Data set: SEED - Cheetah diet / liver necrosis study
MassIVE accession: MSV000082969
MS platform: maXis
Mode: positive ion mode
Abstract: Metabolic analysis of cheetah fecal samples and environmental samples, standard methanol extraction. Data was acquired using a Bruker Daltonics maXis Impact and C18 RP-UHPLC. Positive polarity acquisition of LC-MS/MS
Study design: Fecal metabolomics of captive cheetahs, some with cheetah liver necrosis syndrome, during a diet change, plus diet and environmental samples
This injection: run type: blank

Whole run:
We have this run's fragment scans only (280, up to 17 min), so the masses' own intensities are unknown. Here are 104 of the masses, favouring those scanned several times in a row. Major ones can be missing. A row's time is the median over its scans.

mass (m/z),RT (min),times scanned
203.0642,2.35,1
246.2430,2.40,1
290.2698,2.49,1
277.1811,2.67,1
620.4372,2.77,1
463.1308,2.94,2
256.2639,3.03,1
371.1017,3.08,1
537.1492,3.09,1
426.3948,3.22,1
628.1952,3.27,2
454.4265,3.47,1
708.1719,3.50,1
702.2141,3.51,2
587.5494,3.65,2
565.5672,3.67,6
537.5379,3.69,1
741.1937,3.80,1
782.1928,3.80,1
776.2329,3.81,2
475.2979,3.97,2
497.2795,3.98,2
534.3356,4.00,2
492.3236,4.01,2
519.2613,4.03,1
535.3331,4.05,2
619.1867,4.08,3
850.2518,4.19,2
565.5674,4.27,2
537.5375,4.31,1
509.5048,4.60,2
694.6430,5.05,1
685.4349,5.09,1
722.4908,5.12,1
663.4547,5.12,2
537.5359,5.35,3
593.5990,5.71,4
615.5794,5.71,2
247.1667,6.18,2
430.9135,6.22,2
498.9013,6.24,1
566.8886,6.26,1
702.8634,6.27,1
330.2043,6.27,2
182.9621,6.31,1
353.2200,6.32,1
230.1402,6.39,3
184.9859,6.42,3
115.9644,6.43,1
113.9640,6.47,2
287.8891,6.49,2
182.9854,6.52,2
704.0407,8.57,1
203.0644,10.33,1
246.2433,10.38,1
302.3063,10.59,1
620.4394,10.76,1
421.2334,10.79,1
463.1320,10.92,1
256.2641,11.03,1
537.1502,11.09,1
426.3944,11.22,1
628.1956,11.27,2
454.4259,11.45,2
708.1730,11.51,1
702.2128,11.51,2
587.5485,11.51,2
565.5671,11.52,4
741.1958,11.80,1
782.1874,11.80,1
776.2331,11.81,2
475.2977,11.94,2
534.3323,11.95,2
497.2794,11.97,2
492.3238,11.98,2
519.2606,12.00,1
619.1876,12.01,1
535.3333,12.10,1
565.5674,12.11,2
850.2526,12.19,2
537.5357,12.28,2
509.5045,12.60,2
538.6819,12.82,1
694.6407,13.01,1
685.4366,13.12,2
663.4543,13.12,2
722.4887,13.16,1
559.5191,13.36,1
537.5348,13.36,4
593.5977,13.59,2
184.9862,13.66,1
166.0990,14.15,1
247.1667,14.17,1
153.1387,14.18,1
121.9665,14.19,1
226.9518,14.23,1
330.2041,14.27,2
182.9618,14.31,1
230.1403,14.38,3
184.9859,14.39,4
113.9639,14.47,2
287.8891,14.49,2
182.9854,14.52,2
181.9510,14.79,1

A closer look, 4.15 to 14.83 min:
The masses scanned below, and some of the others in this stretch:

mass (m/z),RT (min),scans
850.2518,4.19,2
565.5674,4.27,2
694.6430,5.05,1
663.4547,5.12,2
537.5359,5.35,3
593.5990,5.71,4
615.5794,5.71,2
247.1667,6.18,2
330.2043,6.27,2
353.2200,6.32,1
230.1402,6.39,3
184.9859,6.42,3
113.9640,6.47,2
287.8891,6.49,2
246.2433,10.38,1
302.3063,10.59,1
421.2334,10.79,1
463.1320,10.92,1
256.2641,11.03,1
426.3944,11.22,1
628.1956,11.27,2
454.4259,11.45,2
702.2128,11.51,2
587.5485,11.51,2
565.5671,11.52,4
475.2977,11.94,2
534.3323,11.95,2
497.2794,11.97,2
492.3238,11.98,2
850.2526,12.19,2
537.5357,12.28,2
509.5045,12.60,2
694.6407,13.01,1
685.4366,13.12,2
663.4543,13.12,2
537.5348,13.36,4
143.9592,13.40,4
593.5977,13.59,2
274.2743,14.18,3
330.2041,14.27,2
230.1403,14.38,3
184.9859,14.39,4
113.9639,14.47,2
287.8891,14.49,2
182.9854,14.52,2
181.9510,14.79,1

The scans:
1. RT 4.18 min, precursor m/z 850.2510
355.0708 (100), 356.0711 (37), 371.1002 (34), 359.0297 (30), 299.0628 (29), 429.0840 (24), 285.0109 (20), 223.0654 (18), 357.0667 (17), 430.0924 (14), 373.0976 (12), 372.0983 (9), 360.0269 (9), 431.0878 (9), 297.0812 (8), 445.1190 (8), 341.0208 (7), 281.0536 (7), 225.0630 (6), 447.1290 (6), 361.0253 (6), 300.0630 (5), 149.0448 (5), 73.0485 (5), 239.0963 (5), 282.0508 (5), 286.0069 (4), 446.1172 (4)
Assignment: Reads as siloxane background ion. Estimated probability 0.95.

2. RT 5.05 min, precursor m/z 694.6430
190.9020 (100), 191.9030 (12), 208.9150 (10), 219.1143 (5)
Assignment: Reads as inorganic or metal-containing ion. Estimated probability 0.80.

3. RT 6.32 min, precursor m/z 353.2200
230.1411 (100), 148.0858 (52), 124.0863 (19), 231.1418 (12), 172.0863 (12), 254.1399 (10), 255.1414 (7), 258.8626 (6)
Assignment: Not annotated.

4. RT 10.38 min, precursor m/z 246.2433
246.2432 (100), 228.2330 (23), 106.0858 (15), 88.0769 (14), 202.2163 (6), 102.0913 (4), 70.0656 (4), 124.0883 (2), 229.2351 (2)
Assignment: Ion formula C14H32NO2+; adduct and structure open. Estimated probability 1.00. Class: Fatty Acyls.
Fragment ions:
  202.2163: C12H28NO+ (C2H4O lost)
  228.2330: C14H30NO+ (H2O lost)
  246.2432: precursor

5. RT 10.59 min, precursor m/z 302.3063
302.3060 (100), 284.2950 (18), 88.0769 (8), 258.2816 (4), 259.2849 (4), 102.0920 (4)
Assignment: C18H40NO2+; most likely C18H39NO2 as [M+H]+. No structure assigned. Estimated probability 0.81.
Candidates for C18H39NO2 [M+H]+, with the chance of each:
  2,2'-(Tetradecylimino)diethanol, CCCCCCCCCCCCCCN(CCO)CCO, p=40%
  something else, p=60%
Fragment ions:
  102.0920: C5H12NO+
  284.2950: C18H38NO+ (H2O lost)
  302.3060: precursor

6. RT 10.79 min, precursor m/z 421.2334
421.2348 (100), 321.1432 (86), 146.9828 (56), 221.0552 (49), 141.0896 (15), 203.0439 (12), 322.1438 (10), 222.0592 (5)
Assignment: C18H39NaO7P+; most likely C18H39O7P as [M+Na]+. No structure assigned. Estimated probability 1.00. Class: Organic phosphoric acids and derivatives.
Candidates for C18H39O7P [M+Na]+, with the chance of each:
  Tri(butoxyethyl)phosphate, CCCCOCCOP(=O)(OCCOCCCC)OCCOCCCC, p=11%
  something else, p=89%
Fragment ions:
  141.0896: C6H14NaO2+
  146.9828: C2H5NaO4P+
  203.0439: C6H13NaO4P+
  221.0552: C6H15NaO5P+
  321.1432: C12H27NaO6P+
  421.2348: precursor

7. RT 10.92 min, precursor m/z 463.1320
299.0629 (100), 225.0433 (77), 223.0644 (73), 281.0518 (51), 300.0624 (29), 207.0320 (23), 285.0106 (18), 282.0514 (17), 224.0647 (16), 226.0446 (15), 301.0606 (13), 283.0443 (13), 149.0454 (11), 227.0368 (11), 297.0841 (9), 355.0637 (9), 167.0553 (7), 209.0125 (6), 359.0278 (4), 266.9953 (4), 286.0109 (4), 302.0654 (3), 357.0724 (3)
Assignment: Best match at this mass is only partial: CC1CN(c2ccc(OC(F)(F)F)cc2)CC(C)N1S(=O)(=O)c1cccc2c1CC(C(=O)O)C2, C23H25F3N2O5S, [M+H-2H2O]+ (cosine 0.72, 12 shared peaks).

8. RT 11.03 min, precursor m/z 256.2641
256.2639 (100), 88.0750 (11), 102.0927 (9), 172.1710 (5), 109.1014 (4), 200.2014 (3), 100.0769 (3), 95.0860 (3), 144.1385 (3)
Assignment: C16H34NO+; most likely C16H33NO as [M+H]+. No structure assigned. Estimated probability 0.94. Class: Fatty Acyls.
Candidates for C16H33NO [M+H]+, with the chance of each:
  N-hexyldecanamide, CCCCCCCCCC(=O)NCCCCCC, p=35%
  Palmitamide, CCCCCCCCCCCCCCCC(N)=O, p=4%
  something else, p=61%
Fragment ions:
  88.0750: C4H10NO+
  95.0860: C7H11+
  109.1014: C8H13+
  144.1385: C8H18NO+
  200.2014: C12H26NO+ (C4H8 lost)
  256.2639: precursor

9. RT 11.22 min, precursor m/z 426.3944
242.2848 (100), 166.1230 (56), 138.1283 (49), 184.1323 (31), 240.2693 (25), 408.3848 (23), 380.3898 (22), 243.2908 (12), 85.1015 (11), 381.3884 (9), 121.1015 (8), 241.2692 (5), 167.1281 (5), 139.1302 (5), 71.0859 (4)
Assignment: C26H52NO3+; most likely C26H51NO3 as [M+H]+. No structure assigned. Estimated probability 0.99. Class: Fatty Acyls.
Candidates for C26H51NO3 [M+H]+, with the chance of each:
  CCCCCCCCCCCCCCCCNC(=O)CCCCCCCCC(=O)O (in silico), p=18%
  something else, p=82%
Fragment ions:
  71.0859: C5H11+
  85.1015: C6H13+
  121.1015: C9H13+
  138.1283: C9H16N+
  166.1230: C10H16NO+
  184.1323: C10H18NO2+
  240.2693: C16H34N+
  242.2848: C16H36N+
  380.3898: C25H50NO+ (CH2O2 lost)
  408.3848: C26H50NO2+ (H2O lost)

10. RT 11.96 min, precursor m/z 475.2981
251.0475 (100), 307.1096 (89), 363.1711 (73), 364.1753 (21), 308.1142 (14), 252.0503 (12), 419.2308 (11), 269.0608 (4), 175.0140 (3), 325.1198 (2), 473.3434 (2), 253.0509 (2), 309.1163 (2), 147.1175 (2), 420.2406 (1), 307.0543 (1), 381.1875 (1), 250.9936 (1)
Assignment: C28H44O4P+; most likely C28H43O4P as [M+H]+. No structure assigned. Estimated probability 0.90. Class: Organic phosphoric acids and derivatives.
Fragment ions:
  251.0475: C12H12O4P+
  307.1096: C16H20O4P+
  363.1711: C20H28O4P+

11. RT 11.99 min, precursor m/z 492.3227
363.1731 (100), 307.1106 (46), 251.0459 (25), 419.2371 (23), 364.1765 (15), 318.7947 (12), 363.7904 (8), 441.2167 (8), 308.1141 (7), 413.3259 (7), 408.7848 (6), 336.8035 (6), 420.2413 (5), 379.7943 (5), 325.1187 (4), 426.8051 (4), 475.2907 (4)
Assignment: Comes out with scan 10, and together they fit one molecule, C28H43O4P, as [M+H]+ there and [M+NH4]+ here. That would make the ion C28H47NO4P+.
Fragment ions:
  251.0459: C12H12O4P+
  307.1106: C16H20O4P+
  363.1731: C20H28O4P+
  419.2371: C24H36O4P+ (C4H11N lost)

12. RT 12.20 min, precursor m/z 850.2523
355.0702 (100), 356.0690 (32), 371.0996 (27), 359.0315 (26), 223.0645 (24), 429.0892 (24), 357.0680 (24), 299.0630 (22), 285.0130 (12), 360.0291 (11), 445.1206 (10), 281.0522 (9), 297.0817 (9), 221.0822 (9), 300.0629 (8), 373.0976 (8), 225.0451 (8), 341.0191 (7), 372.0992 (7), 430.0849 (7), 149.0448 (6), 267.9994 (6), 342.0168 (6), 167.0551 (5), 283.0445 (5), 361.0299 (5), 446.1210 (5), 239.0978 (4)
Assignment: Reads as siloxane background ion. Estimated probability 0.95.

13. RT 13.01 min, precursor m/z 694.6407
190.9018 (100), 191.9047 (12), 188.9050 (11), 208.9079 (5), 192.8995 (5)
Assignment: Reads as inorganic or metal-containing ion. Estimated probability 0.80.

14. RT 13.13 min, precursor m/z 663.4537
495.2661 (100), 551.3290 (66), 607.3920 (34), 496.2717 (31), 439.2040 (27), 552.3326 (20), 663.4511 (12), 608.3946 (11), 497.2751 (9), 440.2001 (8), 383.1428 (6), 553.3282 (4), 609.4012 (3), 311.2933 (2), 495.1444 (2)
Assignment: Tris(2,4-di-tert-butylphenyl)phosphate, C42H63O4P, [M+H]+, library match (level 2). SMILES CC(C)(C)c1ccc(OP(=O)(Oc2ccc(C(C)(C)C)cc2C(C)(C)C)Oc2ccc(C(C)(C)C)cc2C(C)(C)C)c(C(C)(C)C)c1 Regioisomers cannot be ruled out by MS2. Compound class: Organic acids and derivatives / Organic phosphoric acids and derivatives.
Fragment ions:
  383.1428: C22H24O4P+
  439.2040: C26H32O4P+
  495.2661: C30H40O4P+
  551.3290: C34H48O4P+
  607.3920: C38H56O4P+ (C4H8 lost)
  663.4511: precursor

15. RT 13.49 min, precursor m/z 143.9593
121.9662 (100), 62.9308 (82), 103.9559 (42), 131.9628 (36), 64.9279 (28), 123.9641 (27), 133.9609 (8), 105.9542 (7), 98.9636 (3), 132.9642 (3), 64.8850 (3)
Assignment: Reads as inorganic or metal-containing ion. Estimated probability 0.80.

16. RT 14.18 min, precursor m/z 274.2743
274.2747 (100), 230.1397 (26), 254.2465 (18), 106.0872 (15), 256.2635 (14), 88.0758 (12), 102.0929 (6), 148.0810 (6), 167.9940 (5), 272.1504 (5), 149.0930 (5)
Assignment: C16H36NO2+; most likely C16H35NO2 as [M+H]+. No structure assigned.

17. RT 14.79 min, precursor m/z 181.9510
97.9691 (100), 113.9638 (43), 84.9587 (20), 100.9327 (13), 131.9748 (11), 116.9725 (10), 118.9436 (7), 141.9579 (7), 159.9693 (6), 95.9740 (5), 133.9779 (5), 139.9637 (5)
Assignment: Reads as inorganic or metal-containing ion. Estimated probability 0.80.

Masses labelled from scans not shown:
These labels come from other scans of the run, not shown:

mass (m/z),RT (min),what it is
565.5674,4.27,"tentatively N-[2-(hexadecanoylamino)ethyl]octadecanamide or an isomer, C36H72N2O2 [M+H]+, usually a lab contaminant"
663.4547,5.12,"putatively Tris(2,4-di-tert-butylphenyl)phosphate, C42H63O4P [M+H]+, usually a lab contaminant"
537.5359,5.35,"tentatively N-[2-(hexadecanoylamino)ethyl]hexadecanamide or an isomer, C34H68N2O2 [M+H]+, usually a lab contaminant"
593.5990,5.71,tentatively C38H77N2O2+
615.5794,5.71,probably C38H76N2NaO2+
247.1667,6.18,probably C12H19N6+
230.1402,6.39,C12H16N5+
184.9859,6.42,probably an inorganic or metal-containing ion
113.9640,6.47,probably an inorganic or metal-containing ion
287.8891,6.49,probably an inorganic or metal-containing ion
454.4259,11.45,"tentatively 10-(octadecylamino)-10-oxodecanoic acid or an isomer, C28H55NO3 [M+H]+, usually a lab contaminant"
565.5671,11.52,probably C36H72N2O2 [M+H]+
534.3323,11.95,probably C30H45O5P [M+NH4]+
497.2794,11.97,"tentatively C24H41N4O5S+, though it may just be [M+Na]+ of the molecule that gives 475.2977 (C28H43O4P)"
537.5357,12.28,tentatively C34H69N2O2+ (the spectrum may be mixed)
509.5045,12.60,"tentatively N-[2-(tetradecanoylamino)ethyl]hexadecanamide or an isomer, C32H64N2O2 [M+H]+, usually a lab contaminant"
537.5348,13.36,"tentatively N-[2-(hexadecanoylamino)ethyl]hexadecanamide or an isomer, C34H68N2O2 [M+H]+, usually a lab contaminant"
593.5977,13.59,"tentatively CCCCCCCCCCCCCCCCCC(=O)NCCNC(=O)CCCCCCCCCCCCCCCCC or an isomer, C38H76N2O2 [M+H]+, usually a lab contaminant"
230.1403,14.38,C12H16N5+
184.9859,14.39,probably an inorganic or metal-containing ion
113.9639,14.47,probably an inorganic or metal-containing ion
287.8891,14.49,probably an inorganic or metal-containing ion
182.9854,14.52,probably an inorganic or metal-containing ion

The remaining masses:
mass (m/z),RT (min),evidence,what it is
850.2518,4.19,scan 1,probably a siloxane background ion
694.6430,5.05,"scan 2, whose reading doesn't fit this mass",unknown
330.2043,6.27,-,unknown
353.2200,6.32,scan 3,unknown
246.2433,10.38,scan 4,C14H32NO2+
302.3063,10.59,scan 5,probably C18H39NO2 [M+H]+
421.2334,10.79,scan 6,probably C18H39O7P [M+Na]+
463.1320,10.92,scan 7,unknown
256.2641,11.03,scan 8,probably C16H33NO [M+H]+
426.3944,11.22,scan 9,probably C26H51NO3 [M+H]+
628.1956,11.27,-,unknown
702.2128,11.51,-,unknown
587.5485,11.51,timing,probably [M+Na]+ of the molecule that gives 565.5671 (C36H72N2O2)
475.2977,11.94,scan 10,probably C28H43O4P [M+H]+
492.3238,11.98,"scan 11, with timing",probably [M+NH4]+ of the molecule that gives 475.2977 (C28H43O4P)
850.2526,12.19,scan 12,probably a siloxane background ion
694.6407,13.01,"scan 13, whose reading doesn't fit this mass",unknown
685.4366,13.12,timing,"probably [M+Na]+ of the molecule that gives 663.4543 (putatively Tris(2,4-di-tert-butylphenyl)phosphate), usually a lab contaminant"
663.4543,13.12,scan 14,"putatively Tris(2,4-di-tert-butylphenyl)phosphate, C42H63O4P [M+H]+, usually a lab contaminant"
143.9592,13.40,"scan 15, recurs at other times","probably an inorganic or metal-containing ion (perhaps background, or a peak's tail)"
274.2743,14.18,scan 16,probably C16H35NO2 [M+H]+
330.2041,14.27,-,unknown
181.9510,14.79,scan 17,probably an inorganic or metal-containing ion

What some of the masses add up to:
- At 11.52 min, 2 masses probably come from one molecule, C36H72N2O2: 565.5671 [M+H]+ and 587.5485 [M+Na]+.
- At 11.94 min, 2 masses probably come from one molecule, C28H43O4P: 475.2977 [M+H]+ and 492.3238 [M+NH4]+.
- At 13.12 min, 2 masses probably come from one molecule, putatively Tris(2,4-di-tert-butylphenyl)phosphate (C42H63O4P), usually a lab contaminant: 663.4543 [M+H]+ and 685.4366 [M+Na]+.